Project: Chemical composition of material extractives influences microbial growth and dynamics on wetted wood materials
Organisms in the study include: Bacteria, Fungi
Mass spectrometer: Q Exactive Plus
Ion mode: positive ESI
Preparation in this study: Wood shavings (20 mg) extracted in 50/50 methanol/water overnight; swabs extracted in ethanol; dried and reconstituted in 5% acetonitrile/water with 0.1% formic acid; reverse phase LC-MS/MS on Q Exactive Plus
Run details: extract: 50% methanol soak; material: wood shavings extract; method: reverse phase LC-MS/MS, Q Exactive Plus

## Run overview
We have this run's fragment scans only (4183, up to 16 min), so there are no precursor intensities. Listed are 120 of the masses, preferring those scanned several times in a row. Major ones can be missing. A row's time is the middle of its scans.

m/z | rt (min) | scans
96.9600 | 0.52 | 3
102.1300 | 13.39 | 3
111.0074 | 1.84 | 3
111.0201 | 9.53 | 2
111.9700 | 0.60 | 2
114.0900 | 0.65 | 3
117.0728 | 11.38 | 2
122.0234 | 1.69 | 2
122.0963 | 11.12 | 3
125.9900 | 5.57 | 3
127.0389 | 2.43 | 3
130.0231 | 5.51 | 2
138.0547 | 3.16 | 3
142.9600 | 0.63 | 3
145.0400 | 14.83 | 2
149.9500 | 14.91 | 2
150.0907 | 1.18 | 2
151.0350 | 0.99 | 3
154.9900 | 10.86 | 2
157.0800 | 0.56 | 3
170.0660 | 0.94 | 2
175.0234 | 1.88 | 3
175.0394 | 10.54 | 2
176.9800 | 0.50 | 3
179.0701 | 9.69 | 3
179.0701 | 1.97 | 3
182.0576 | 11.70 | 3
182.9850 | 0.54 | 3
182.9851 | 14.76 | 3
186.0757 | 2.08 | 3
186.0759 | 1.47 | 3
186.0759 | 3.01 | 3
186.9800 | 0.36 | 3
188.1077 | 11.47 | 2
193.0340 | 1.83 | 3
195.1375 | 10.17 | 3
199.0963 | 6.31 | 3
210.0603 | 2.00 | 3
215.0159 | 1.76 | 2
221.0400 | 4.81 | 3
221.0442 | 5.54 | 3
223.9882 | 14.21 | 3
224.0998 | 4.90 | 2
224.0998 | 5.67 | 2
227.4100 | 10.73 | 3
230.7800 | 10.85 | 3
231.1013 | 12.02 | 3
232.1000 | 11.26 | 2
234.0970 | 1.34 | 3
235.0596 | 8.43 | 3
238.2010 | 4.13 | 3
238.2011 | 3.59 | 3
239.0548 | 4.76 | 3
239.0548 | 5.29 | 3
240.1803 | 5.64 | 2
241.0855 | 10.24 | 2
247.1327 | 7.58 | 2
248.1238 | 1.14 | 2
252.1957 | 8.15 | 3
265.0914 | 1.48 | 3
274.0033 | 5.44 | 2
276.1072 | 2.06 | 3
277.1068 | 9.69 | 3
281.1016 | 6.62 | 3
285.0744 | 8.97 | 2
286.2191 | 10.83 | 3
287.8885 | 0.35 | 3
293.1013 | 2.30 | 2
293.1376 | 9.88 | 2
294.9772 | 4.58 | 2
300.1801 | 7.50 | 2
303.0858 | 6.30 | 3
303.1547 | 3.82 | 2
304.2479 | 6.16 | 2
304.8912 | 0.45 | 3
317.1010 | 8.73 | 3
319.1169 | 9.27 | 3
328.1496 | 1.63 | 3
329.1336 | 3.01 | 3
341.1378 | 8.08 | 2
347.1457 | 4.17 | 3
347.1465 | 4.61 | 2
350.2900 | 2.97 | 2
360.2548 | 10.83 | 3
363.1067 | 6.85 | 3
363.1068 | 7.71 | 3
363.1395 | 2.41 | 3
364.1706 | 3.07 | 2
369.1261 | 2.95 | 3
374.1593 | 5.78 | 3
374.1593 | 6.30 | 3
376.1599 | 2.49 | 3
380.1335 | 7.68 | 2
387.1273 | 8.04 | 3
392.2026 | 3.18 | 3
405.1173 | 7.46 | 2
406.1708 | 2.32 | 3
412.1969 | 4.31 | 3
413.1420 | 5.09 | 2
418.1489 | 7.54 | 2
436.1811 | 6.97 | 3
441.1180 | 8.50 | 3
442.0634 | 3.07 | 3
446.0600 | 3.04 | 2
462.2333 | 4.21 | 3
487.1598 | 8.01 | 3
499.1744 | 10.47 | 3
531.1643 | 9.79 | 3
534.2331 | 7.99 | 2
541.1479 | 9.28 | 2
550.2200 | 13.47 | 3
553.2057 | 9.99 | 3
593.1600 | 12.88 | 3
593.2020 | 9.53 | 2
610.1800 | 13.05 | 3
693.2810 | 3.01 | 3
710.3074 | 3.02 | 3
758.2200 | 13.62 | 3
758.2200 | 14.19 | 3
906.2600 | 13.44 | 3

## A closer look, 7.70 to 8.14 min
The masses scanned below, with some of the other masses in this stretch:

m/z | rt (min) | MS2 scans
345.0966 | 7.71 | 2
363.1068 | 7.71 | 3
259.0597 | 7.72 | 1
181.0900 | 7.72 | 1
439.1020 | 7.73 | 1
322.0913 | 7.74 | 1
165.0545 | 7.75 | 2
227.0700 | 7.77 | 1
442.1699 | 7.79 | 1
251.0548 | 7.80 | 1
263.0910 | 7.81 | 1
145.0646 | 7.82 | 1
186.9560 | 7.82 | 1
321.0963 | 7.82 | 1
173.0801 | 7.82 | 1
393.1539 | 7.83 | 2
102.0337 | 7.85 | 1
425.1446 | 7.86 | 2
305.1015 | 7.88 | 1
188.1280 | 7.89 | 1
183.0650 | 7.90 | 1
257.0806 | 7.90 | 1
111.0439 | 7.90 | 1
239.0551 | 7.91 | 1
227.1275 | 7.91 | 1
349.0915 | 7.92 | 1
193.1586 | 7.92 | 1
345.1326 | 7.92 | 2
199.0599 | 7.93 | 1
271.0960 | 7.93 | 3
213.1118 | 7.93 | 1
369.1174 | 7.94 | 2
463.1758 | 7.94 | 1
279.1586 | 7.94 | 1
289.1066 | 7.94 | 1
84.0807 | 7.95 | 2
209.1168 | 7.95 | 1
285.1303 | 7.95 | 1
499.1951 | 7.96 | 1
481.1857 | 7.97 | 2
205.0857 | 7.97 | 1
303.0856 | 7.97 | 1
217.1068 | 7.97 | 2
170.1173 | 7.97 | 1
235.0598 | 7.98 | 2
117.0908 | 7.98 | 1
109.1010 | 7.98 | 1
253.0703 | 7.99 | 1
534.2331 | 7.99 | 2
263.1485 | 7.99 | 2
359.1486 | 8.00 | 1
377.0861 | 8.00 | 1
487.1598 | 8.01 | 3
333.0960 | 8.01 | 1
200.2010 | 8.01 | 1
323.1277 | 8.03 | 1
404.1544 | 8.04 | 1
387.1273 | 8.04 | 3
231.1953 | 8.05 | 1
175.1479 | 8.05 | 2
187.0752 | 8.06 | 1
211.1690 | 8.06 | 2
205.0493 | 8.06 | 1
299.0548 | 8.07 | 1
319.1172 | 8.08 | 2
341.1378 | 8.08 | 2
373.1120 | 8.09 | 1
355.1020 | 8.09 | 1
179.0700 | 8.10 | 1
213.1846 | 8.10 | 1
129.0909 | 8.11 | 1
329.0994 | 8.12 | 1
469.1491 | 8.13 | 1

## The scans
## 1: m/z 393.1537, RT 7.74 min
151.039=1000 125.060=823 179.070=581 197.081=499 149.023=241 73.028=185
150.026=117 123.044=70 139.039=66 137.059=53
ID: The ion is C20H25O8+. Confidence 1.00. Class: Organooxygen compounds.
Peaks: m/z 73.028 C3H5O2+; m/z 123.044 C7H7O2+; m/z 125.060 C7H9O2+; m/z 137.059 C8H9O2+; m/z 139.039 C7H7O3+; m/z 149.023 C8H5O3+; m/z 151.039 C8H7O3+; m/z 179.070 C10H11O3+; m/z 197.081 C10H13O4+

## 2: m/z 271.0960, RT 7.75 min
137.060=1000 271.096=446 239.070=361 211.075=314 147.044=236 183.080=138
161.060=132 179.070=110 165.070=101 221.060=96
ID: Ion C16H15O4+, likely [M+H]+ of C16H14O4; structure open. Confidence 0.72.
Chance of each structure for C16H14O4 [M+H]+: COc1cc(C=Cc2ccc(O)c(C=O)c2)ccc1O 0.33; COc1cc(C=Cc2ccc(O)cc2)cc(C=O)c1O (in silico) 0.03; something else 0.64
Peaks: m/z 137.060 C8H9O2+; m/z 147.044 C9H7O2+; m/z 161.060 C10H9O2+; m/z 165.070 C13H9+; m/z 179.070 C10H11O3+; m/z 183.080 C13H11O+; m/z 211.075 C14H11O2+; m/z 221.060 C15H9O2+; m/z 239.070 C15H11O3+; m/z 271.096 C16H15O4+ precursor

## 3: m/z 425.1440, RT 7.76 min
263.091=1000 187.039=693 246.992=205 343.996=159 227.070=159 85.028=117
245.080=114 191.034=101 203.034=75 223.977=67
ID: Ion C20H25O10+, likely [M+H]+ of C20H24O10; structure open. Confidence 0.95.
Chance of each structure for C20H24O10 [M+H]+: Apterin, CC(C)(OC1OC(CO)C(O)C(O)C1O)C1Oc2ccc3ccc(=O)oc3c2C1O 0.21; Smyrindioloside, CC(C)(OC1OC(CO)C(O)C(O)C1O)C1Oc2cc3oc(=O)ccc3cc2C1O 0.16; CC(C)(O)C1Oc2cc3oc(=O)ccc3cc2C1OC1OC(CO)C(O)C(O)C1O 0.15; CC(C)(O)C1Oc2ccc3ccc(=O)oc3c2C1OC1OC(CO)C(O)C(O)C1O (in silico) 0.03; something else 0.45
Peaks: m/z 85.028 C4H5O2+; m/z 187.039 C11H7O3+; m/z 191.034 C10H7O4+; m/z 203.034 C11H7O4+; m/z 227.070 C14H11O3+; m/z 245.080 C14H13O4+; m/z 263.091 C14H15O5+

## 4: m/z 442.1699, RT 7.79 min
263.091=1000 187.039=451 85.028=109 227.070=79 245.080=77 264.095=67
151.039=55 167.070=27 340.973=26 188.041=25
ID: Comes out with scan 3, and the two masses fit one molecule, C20H24O10, as [M+H]+ there and [M+NH4]+ here. The ion is then C20H28NO10+.
Peaks: m/z 85.028 C4H5O2+; m/z 151.039 C8H7O3+; m/z 187.039 C11H7O3+; m/z 227.070 C14H11O3+; m/z 245.080 C14H13O4+; m/z 263.091 C14H15O5+

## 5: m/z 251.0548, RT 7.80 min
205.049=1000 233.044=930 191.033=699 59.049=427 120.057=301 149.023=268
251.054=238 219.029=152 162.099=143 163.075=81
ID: Ion C12H11O6+, likely [M+H]+ of C12H10O6; structure open. Confidence 0.98.
Peaks: m/z 149.023 C8H5O3+; m/z 163.075 C10H11O2+; m/z 191.033 C10H7O4+; m/z 205.049 C11H9O4+; m/z 219.029 C11H7O5+; m/z 233.044 C12H9O5+; m/z 251.054 C12H11O6+ precursor

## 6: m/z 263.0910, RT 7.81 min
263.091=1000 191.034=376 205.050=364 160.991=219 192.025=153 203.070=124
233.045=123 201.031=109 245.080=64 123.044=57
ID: Ion formula probably C14H15O5+. Confidence 0.81.
Peaks: m/z 123.044 C7H7O2+; m/z 191.034 C10H7O4+; m/z 203.070 C12H11O3+; m/z 205.050 C11H9O4+; m/z 233.045 C12H9O5+; m/z 245.080 C14H13O4+; m/z 263.091 C14H15O5+ precursor

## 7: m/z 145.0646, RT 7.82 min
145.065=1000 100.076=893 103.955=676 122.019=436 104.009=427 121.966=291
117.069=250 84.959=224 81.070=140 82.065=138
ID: Ion formula probably C10H9O+. This ion alone may not settle the call. Much of the strong signal is not assigned to this ion.

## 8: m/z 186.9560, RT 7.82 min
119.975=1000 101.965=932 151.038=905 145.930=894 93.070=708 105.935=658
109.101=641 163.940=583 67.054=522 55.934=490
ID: Likely iron adduct ion: FeC4H5NO4+. Confidence 0.91.

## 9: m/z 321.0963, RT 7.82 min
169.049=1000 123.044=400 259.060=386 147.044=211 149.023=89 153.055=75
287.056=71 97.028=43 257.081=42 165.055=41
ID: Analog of 2-(2,6-dihydroxyphenyl)-3,5,7-trihydroxy-2,3-dihydrochromen-4-one (O=C1c2c(O)cc(O)cc2OC(c2c(O)cccc2O)C1O); mass difference +16.0313, +CH4. Formula C16H16O7, [M+H]+. The formula is firmer than the structure.
Peaks: m/z 123.044 C7H7O2+; m/z 149.023 C8H5O3+; m/z 153.055 C8H9O3+; m/z 165.055 C9H9O3+; m/z 169.049 C8H9O4+; m/z 257.081 C15H13O4+; m/z 259.060 C14H11O5+; m/z 287.056 C15H11O6+

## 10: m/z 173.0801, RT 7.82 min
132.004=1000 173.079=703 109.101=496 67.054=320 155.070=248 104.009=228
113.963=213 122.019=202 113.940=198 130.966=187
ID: Ion formula probably C8H13O4+. This scan alone may not settle the call. Much of the strong signal is not assigned to this ion.

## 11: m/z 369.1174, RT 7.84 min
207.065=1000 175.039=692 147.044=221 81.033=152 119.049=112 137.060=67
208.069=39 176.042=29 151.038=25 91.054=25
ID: The ion is C17H21O9+. Confidence 1.00.
Peaks: m/z 81.033 C5H5O+; m/z 119.049 C8H7O+; m/z 137.060 C8H9O2+; m/z 147.044 C9H7O2+; m/z 175.039 C10H7O3+; m/z 207.065 C11H11O4+

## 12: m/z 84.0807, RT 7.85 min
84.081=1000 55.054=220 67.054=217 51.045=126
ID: The ion is C5H10N+. Confidence 0.99.
Peaks: m/z 55.054 C4H7+; m/z 67.054 C5H7+; m/z 84.081 C5H10N+ precursor

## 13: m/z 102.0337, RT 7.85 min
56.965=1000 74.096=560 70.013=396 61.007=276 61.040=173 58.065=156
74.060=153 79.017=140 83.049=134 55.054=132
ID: Formula: undetermined. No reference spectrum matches.

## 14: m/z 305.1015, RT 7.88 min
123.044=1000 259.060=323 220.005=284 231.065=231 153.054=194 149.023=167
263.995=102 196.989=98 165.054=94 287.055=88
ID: Ion formula probably C16H17O6+. This ion alone may not settle the call. Confidence 0.64.
Peaks: m/z 123.044 C7H7O2+; m/z 149.023 C8H5O3+; m/z 153.054 C8H9O3+; m/z 165.054 C9H9O3+; m/z 231.065 C13H11O4+; m/z 259.060 C14H11O5+

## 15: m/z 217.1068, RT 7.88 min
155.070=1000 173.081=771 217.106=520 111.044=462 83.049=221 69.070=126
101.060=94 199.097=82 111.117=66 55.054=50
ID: The ion is C10H17O5+. Confidence 0.99.
Peaks: m/z 55.054 C4H7+; m/z 69.070 C5H9+; m/z 83.049 C5H7O+; m/z 101.060 C5H9O2+; m/z 111.044 C6H7O2+; m/z 111.117 C8H15+; m/z 155.070 C8H11O3+; m/z 173.081 C8H13O4+; m/z 199.097 C10H15O4+; m/z 217.106 C10H17O5+ precursor

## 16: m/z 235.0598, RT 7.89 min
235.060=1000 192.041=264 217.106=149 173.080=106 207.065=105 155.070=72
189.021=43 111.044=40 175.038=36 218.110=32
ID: Ion C12H11O5+, likely [M+H]+ of C12H10O5; structure open. Confidence 0.96.
Peaks: m/z 111.044 C6H7O2+; m/z 175.038 C10H7O3+; m/z 207.065 C11H11O4+; m/z 235.060 C12H11O5+ precursor

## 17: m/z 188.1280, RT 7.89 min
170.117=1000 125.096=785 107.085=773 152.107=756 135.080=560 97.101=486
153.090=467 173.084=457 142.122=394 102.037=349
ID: [M+H]+ of C9H17NO3; best candidate, uncertain: 9-amino-9-oxononanoic acid, NC(=O)CCCCCCCC(=O)O. Confidence 0.50. Class: Fatty Acyls.
Chance of each structure for C9H17NO3 [M+H]+: 9-amino-9-oxononanoic acid, NC(=O)CCCCCCCC(=O)O 0.50; 8-amino-7-oxononanoic acid, CC(N)C(=O)CCCCCC(=O)O 0.07; 8-amino-2-methyl-8-oxooctanoic acid, CC(CCCCCC(N)=O)C(=O)O 0.05; something else 0.38
Peaks: m/z 97.101 C7H13+; m/z 107.085 C8H11+; m/z 125.096 C8H13O+; m/z 135.080 C9H11O+; m/z 142.122 C8H16NO+; m/z 152.107 C9H14NO+; m/z 153.090 C9H13O2+; m/z 170.117 C9H16NO2+

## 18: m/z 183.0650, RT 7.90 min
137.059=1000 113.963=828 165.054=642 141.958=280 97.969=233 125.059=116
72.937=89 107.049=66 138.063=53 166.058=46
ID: [M+H]+ of C9H10O4; best candidate, uncertain: 3,5-Dihydroxyphenylpropionoic acid, O=C(O)CCc1cc(O)cc(O)c1. Confidence 0.58.
Chance of each structure for C9H10O4 [M+H]+: 3,5-Dihydroxyphenylpropionoic acid, O=C(O)CCc1cc(O)cc(O)c1 0.58; something else 0.42
Peaks: m/z 107.049 C7H7O+; m/z 125.059 C7H9O2+; m/z 137.059 C8H9O2+; m/z 165.054 C9H9O3+

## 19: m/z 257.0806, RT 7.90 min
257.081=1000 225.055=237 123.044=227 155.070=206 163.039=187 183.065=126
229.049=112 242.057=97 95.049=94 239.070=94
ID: The ion is C15H13O4+. Confidence 0.99.
Peaks: m/z 95.049 C6H7O+; m/z 123.044 C7H7O2+; m/z 163.039 C9H7O3+; m/z 225.055 C14H9O3+; m/z 229.049 C13H9O4+; m/z 239.070 C15H11O3+; m/z 257.081 C15H13O4+ precursor

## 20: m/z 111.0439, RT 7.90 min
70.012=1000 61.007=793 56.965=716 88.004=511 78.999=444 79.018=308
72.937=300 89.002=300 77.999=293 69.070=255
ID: The ion is C6H7O2+. Possibly formed in the source. Much of the strong signal is not assigned to this ion.

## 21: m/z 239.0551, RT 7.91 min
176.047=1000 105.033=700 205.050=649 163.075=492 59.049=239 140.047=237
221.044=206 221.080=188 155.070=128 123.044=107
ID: Ion formula probably C11H11O6+. Confidence 0.66.
Peaks: m/z 59.049 C3H7O+; m/z 105.033 C7H5O+; m/z 123.044 C7H7O2+; m/z 155.070 C8H11O3+; m/z 221.044 C11H9O5+

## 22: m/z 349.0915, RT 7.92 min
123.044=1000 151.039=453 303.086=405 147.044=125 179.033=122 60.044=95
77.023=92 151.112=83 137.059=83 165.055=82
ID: Ion C17H17O8+, likely [M+H]+ of C17H16O8; structure open. Confidence 0.96. Class: Flavonoids.
Chance of each structure for C17H16O8 [M+H]+: O=C(O)Cc1c(O)cc(O)c2c1OC(c1ccc(O)c(O)c1)C(O)C2 0.35; O=C(O)Cc1c(O)cc2c(c1O)CC(O)C(c1ccc(O)c(O)c1)O2 0.08; something else 0.57
Peaks: m/z 77.023 C2H5O3+; m/z 123.044 C7H7O2+; m/z 137.059 C8H9O2+; m/z 147.044 C9H7O2+; m/z 151.039 C8H7O3+; m/z 165.055 C9H9O3+; m/z 179.033 C9H7O4+; m/z 303.086 C16H15O6+

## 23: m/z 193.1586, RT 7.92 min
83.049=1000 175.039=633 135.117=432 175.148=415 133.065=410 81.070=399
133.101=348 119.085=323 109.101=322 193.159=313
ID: The ion is C13H21O+. Confidence 1.00.
Peaks: m/z 81.070 C6H9+; m/z 83.049 C5H7O+; m/z 109.101 C8H13+; m/z 119.085 C9H11+; m/z 133.101 C10H13+; m/z 135.117 C10H15+; m/z 175.148 C13H19+; m/z 193.159 C13H21O+ precursor

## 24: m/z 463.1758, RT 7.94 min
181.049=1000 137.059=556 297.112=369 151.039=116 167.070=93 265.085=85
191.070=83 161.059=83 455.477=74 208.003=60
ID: Ion formula probably C27H27O7+. This ion alone may not settle the call. Confidence 0.60.
Peaks: m/z 137.059 C8H9O2+; m/z 151.039 C8H7O3+; m/z 161.059 C10H9O2+; m/z 167.070 C9H11O3+; m/z 181.049 C9H9O4+; m/z 191.070 C11H11O3+; m/z 265.085 C17H13O3+; m/z 297.112 C18H17O4+

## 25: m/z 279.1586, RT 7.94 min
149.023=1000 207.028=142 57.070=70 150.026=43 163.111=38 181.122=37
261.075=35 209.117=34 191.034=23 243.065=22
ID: Tentatively Dibutyl phthalate, CCCCOC(=O)c1ccccc1C(=O)OCCCC or a related isomer (C16H22O4, [M+H]+). Confidence 0.63. Class: Benzene and substituted derivatives.
Chance of each structure for C16H22O4 [M+H]+: Dibutyl phthalate, CCCCOC(=O)c1ccccc1C(=O)OCCCC 0.26; Octyl hydrogen phthalate, CCCCCCCCOC(=O)c1ccccc1C(=O)O 0.07; Butyl isobutyl phthalate, CCCCOC(=O)c1ccccc1C(=O)OCC(C)C 0.06; Diisobutyl phthalate, CC(C)COC(=O)c1ccccc1C(=O)OCC(C)C 0.05; something else 0.56
Peaks: m/z 57.070 C4H9+; m/z 149.023 C8H5O3+

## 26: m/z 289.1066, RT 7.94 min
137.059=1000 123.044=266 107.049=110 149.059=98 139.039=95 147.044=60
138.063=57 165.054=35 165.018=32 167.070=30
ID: Ion C16H17O5+, likely [M+H]+ of C16H16O5; structure open. Confidence 0.97.
Peaks: m/z 107.049 C7H7O+; m/z 123.044 C7H7O2+; m/z 137.059 C8H9O2+; m/z 139.039 C7H7O3+; m/z 147.044 C9H7O2+; m/z 149.059 C9H9O2+

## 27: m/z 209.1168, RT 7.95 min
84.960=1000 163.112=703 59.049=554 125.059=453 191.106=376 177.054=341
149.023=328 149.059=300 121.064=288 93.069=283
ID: The ion is C12H17O3+. Confidence 0.98.
Peaks: m/z 59.049 C3H7O+; m/z 93.069 C7H9+; m/z 121.064 C8H9O+; m/z 125.059 C7H9O2+; m/z 149.059 C9H9O2+; m/z 163.112 C11H15O+; m/z 191.106 C12H15O2+

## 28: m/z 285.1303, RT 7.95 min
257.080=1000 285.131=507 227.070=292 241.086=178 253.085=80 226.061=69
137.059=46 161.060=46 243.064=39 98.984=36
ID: Ion formula probably C14H21O6+. This scan alone may not settle the call. Much of the strong signal is not assigned to this ion.

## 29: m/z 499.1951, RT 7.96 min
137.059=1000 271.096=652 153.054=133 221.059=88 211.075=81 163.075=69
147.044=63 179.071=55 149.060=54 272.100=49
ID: Candidate ion formulas, none certain: C27H31O9+, score 0.30. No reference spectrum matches.

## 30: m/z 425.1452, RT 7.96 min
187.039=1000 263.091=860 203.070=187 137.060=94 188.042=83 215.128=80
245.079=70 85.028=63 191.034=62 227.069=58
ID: Ion C20H25O10+, likely [M+H]+ of C20H24O10; structure open. Confidence 0.96. Class: Coumarins and derivatives.
Chance of each structure for C20H24O10 [M+H]+: Apterin, CC(C)(OC1OC(CO)C(O)C(O)C1O)C1Oc2ccc3ccc(=O)oc3c2C1O 0.21; Smyrindioloside, CC(C)(OC1OC(CO)C(O)C(O)C1O)C1Oc2cc3oc(=O)ccc3cc2C1O 0.16; CC(C)(O)C1Oc2cc3oc(=O)ccc3cc2C1OC1OC(CO)C(O)C(O)C1O 0.15; CC(C)(O)C1Oc2ccc3ccc(=O)oc3c2C1OC1OC(CO)C(O)C(O)C1O (in silico) 0.03; something else 0.45
Peaks: m/z 85.028 C4H5O2+; m/z 137.060 C8H9O2+; m/z 187.039 C11H7O3+; m/z 191.034 C10H7O4+; m/z 203.070 C12H11O3+; m/z 215.128 C11H19O4+; m/z 227.069 C14H11O3+; m/z 245.079 C14H13O4+; m/z 263.091 C14H15O5+

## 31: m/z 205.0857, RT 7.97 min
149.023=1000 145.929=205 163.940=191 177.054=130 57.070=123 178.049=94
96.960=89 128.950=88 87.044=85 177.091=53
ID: Ion formula probably C12H13O3+. Confidence 0.87.
Chance of each structure for C12H14O4 [M+H-H2O]+: Diethyl phthalate, CCOC(=O)c1ccccc1C(=O)OCC 0.18; Monobutyl phthalate, CCCCOC(=O)c1ccccc1C(=O)O 0.05; something else 0.77
Peaks: m/z 57.070 C4H9+; m/z 87.044 C4H7O2+; m/z 149.023 C8H5O3+; m/z 177.054 C10H9O3+; m/z 177.091 C11H13O2+

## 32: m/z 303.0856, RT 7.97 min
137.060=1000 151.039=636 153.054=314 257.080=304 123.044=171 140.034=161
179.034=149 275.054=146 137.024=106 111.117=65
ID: The ion is C16H15O6+. Confidence 0.99.
Peaks: m/z 123.044 C7H7O2+; m/z 137.024 C7H5O3+; m/z 137.060 C8H9O2+; m/z 151.039 C8H7O3+; m/z 153.054 C8H9O3+; m/z 179.034 C9H7O4+; m/z 257.080 C15H13O4+; m/z 275.054 C14H11O6+

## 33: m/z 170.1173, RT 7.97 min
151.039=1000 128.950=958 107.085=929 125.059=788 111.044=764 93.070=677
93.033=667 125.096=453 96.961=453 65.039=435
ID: Comes out with scan 17, and together they fit one molecule, C9H17NO3, as [M+H]+ there and [M+H-H2O]+ here. The ion is then C9H16NO2+.
Peaks: m/z 65.039 C5H5+; m/z 93.033 C6H5O+; m/z 93.070 C7H9+; m/z 107.085 C8H11+; m/z 111.044 C6H7O2+; m/z 125.059 C7H9O2+; m/z 125.096 C8H13O+

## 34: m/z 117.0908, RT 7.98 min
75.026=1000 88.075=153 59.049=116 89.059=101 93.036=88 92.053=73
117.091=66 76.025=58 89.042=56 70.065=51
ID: Ion formula probably C6H13O2+. This scan alone may not settle the call. Much of the strong signal is not assigned to this ion.

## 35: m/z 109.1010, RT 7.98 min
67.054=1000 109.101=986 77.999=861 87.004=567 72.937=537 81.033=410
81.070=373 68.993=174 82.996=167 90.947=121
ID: Ion formula probably C8H13+.

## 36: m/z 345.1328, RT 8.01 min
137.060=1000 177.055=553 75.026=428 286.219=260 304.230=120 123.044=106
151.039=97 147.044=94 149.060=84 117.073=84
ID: The ion is C19H21O6+. Confidence 0.99.
Peaks: m/z 123.044 C7H7O2+; m/z 137.060 C8H9O2+; m/z 147.044 C9H7O2+; m/z 149.060 C9H9O2+; m/z 151.039 C8H7O3+; m/z 177.055 C10H9O3+

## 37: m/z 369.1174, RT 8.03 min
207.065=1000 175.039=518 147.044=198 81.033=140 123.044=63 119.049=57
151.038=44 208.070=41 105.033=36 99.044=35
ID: The ion is C17H21O9+. Confidence 1.00. Class: Cinnamic acids and derivatives.
Peaks: m/z 81.033 C5H5O+; m/z 119.049 C8H7O+; m/z 123.044 C7H7O2+; m/z 147.044 C9H7O2+; m/z 151.038 C8H7O3+; m/z 175.039 C10H7O3+; m/z 207.065 C11H11O4+

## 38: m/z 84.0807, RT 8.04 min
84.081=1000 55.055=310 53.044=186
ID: The ion is C5H10N+. This scan alone may not settle the call. Confidence 0.98.
Peaks: m/z 55.055 C4H7+; m/z 84.081 C5H10N+ precursor

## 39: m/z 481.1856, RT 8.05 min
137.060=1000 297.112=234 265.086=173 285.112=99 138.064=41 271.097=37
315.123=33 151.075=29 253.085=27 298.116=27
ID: Ion formula probably C27H29O8+. Confidence 0.86.
Peaks: m/z 137.060 C8H9O2+; m/z 265.086 C17H13O3+; m/z 285.112 C17H17O4+; m/z 297.112 C18H17O4+

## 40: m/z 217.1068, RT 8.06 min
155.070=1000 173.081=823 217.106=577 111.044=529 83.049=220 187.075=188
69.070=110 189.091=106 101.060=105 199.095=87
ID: The ion is C10H17O5+. Confidence 0.99.
Peaks: m/z 69.070 C5H9+; m/z 83.049 C5H7O+; m/z 101.060 C5H9O2+; m/z 111.044 C6H7O2+; m/z 155.070 C8H11O3+; m/z 173.081 C8H13O4+; m/z 199.095 C10H15O4+; m/z 217.106 C10H17O5+ precursor

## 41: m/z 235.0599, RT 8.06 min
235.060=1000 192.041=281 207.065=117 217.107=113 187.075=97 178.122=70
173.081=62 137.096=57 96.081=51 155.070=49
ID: Ion C12H11O5+, likely [M+H]+ of C12H10O5; structure open.

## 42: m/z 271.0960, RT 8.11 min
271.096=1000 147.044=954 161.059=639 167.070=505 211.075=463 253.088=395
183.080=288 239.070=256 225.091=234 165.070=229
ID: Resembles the [M+H]+ spectrum of Rhapontigenin (COc1ccc(C=Cc2cc(O)cc(O)c2)cc1O, m/z 259.0965); the precursor differs by +C. Likely C16H14O4, observed as [M+H]+. The link is tentative.
Peaks: m/z 147.044 C9H7O2+; m/z 161.059 C10H9O2+; m/z 165.070 C13H9+; m/z 167.070 C9H11O3+; m/z 183.080 C13H11O+; m/z 211.075 C14H11O2+; m/z 225.091 C15H13O2+; m/z 239.070 C15H11O3+; m/z 271.096 C16H15O4+ precursor

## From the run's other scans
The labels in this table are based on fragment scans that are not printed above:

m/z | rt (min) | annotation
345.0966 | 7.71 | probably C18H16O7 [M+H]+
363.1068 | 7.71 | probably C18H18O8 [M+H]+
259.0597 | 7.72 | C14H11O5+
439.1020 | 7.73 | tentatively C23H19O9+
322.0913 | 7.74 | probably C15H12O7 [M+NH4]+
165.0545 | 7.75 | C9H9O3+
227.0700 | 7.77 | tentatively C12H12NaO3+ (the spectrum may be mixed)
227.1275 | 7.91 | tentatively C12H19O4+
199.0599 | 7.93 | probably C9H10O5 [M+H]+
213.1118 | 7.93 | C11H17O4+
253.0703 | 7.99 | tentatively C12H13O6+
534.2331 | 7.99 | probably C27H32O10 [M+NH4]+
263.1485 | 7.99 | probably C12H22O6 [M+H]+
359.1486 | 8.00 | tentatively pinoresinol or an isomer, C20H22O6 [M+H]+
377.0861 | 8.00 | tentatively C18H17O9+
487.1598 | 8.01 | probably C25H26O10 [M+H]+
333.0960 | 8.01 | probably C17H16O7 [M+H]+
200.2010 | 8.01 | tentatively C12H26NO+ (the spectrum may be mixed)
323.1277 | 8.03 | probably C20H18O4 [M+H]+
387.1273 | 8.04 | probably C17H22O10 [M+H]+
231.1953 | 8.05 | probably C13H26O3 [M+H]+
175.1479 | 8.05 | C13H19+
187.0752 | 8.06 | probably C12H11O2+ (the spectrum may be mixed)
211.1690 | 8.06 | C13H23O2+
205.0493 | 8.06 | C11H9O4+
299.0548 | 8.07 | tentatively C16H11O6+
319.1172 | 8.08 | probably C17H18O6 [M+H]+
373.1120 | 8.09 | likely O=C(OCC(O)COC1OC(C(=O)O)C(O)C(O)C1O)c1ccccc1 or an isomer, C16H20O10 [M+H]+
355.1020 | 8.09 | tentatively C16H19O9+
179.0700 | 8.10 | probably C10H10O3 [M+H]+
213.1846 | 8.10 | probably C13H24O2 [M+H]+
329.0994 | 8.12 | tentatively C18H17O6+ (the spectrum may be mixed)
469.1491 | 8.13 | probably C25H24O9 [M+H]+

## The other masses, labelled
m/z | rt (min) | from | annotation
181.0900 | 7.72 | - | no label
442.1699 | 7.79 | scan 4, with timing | probably [M+NH4]+ of the molecule that gives 425.1446 (C20H24O10)
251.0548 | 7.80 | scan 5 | probably C12H10O6 [M+H]+
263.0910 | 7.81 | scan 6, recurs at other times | tentatively C14H15O5+ (perhaps background, or a peak's tail)
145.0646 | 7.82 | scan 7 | tentatively C10H9O+ (the spectrum may be mixed)
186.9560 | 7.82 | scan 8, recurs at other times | probably an iron adduct ion (perhaps background, or a peak's tail)
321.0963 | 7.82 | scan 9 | probably C16H16O7 [M+H]+
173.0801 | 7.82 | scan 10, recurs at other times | tentatively C8H13O4+ (the spectrum may be mixed) (perhaps background, or a peak's tail)
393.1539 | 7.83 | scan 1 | C20H25O8+
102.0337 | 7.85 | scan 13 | no label
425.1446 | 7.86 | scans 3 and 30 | probably C20H24O10 [M+H]+
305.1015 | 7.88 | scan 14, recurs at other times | tentatively C16H17O6+ (perhaps background, or a peak's tail)
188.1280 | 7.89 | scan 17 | tentatively 9-amino-9-oxononanoic acid, C9H17NO3 [M+H]+
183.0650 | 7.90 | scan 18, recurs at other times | tentatively 3,5-Dihydroxyphenylpropionoic acid, C9H10O4 [M+H]+ (perhaps background, or a peak's tail)
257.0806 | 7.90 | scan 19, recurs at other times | C15H13O4+ (perhaps background, or a peak's tail)
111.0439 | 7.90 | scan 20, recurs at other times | probably C6H7O2+ (the spectrum may be mixed) (perhaps background, or a peak's tail)
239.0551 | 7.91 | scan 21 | tentatively C11H11O6+
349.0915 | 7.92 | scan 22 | probably C17H16O8 [M+H]+
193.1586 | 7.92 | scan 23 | C13H21O+
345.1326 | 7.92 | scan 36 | C19H21O6+
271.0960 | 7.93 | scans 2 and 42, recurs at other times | probably C16H14O4 [M+H]+ (perhaps background, or a peak's tail)
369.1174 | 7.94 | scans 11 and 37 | C17H21O9+
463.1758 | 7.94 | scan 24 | tentatively C27H27O7+
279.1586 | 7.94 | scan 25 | tentatively Dibutyl phthalate or an isomer, C16H22O4 [M+H]+, usually a lab contaminant
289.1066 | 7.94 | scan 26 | probably C16H16O5 [M+H]+
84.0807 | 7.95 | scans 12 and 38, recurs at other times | C5H10N+ (perhaps background, or a peak's tail)
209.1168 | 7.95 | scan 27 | C12H17O3+
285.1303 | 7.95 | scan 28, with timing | tentatively C14H21O6+ (the spectrum may be mixed), though it may just be [M+Na]+ of the molecule that gives 263.1485 (C12H22O6)
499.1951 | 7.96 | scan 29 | no label
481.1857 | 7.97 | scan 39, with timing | probably [M+H-2H2O]+ of the molecule that gives 534.2331 (C27H32O10)
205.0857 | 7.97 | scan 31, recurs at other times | tentatively C12H13O3+ (perhaps background, or a peak's tail)
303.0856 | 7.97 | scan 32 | C16H15O6+
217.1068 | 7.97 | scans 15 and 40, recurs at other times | C10H17O5+ (perhaps background, or a peak's tail)
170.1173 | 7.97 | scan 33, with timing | probably [M+H-H2O]+ of the molecule that gives 188.1280 (tentatively 9-amino-9-oxononanoic acid)
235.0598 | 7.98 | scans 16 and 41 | probably C12H10O5 [M+H]+
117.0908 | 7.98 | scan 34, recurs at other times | tentatively C6H13O2+ (the spectrum may be mixed) (perhaps background, or a peak's tail)
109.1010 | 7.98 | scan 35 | tentatively C8H13+
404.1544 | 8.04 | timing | probably [M+NH4]+ of the molecule that gives 387.1273 (C17H22O10)
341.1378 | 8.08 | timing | probably [M+H-H2O]+ of the molecule that gives 359.1486 (tentatively pinoresinol or an isomer)
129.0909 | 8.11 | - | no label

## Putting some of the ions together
- At 7.86 min, 2 masses probably come from one molecule, C20H24O10: 425.1446 [M+H]+ and 442.1699 [M+NH4]+.
- At 7.89 min, 2 masses probably come from one molecule, tentatively 9-amino-9-oxononanoic acid (C9H17NO3): 188.1280 [M+H]+ and 170.1173 [M+H-H2O]+.
- At 7.99 min, 2 masses probably come from one molecule, C27H32O10: 534.2331 [M+NH4]+ and 481.1857 [M+H-2H2O]+.
- At 8.00 min, 2 masses probably come from one molecule, tentatively pinoresinol or an isomer (C20H22O6): 359.1486 [M+H]+ and 341.1378 [M+H-H2O]+.
- At 8.04 min, 2 masses probably come from one molecule, C17H22O10: 387.1273 [M+H]+ and 404.1544 [M+NH4]+.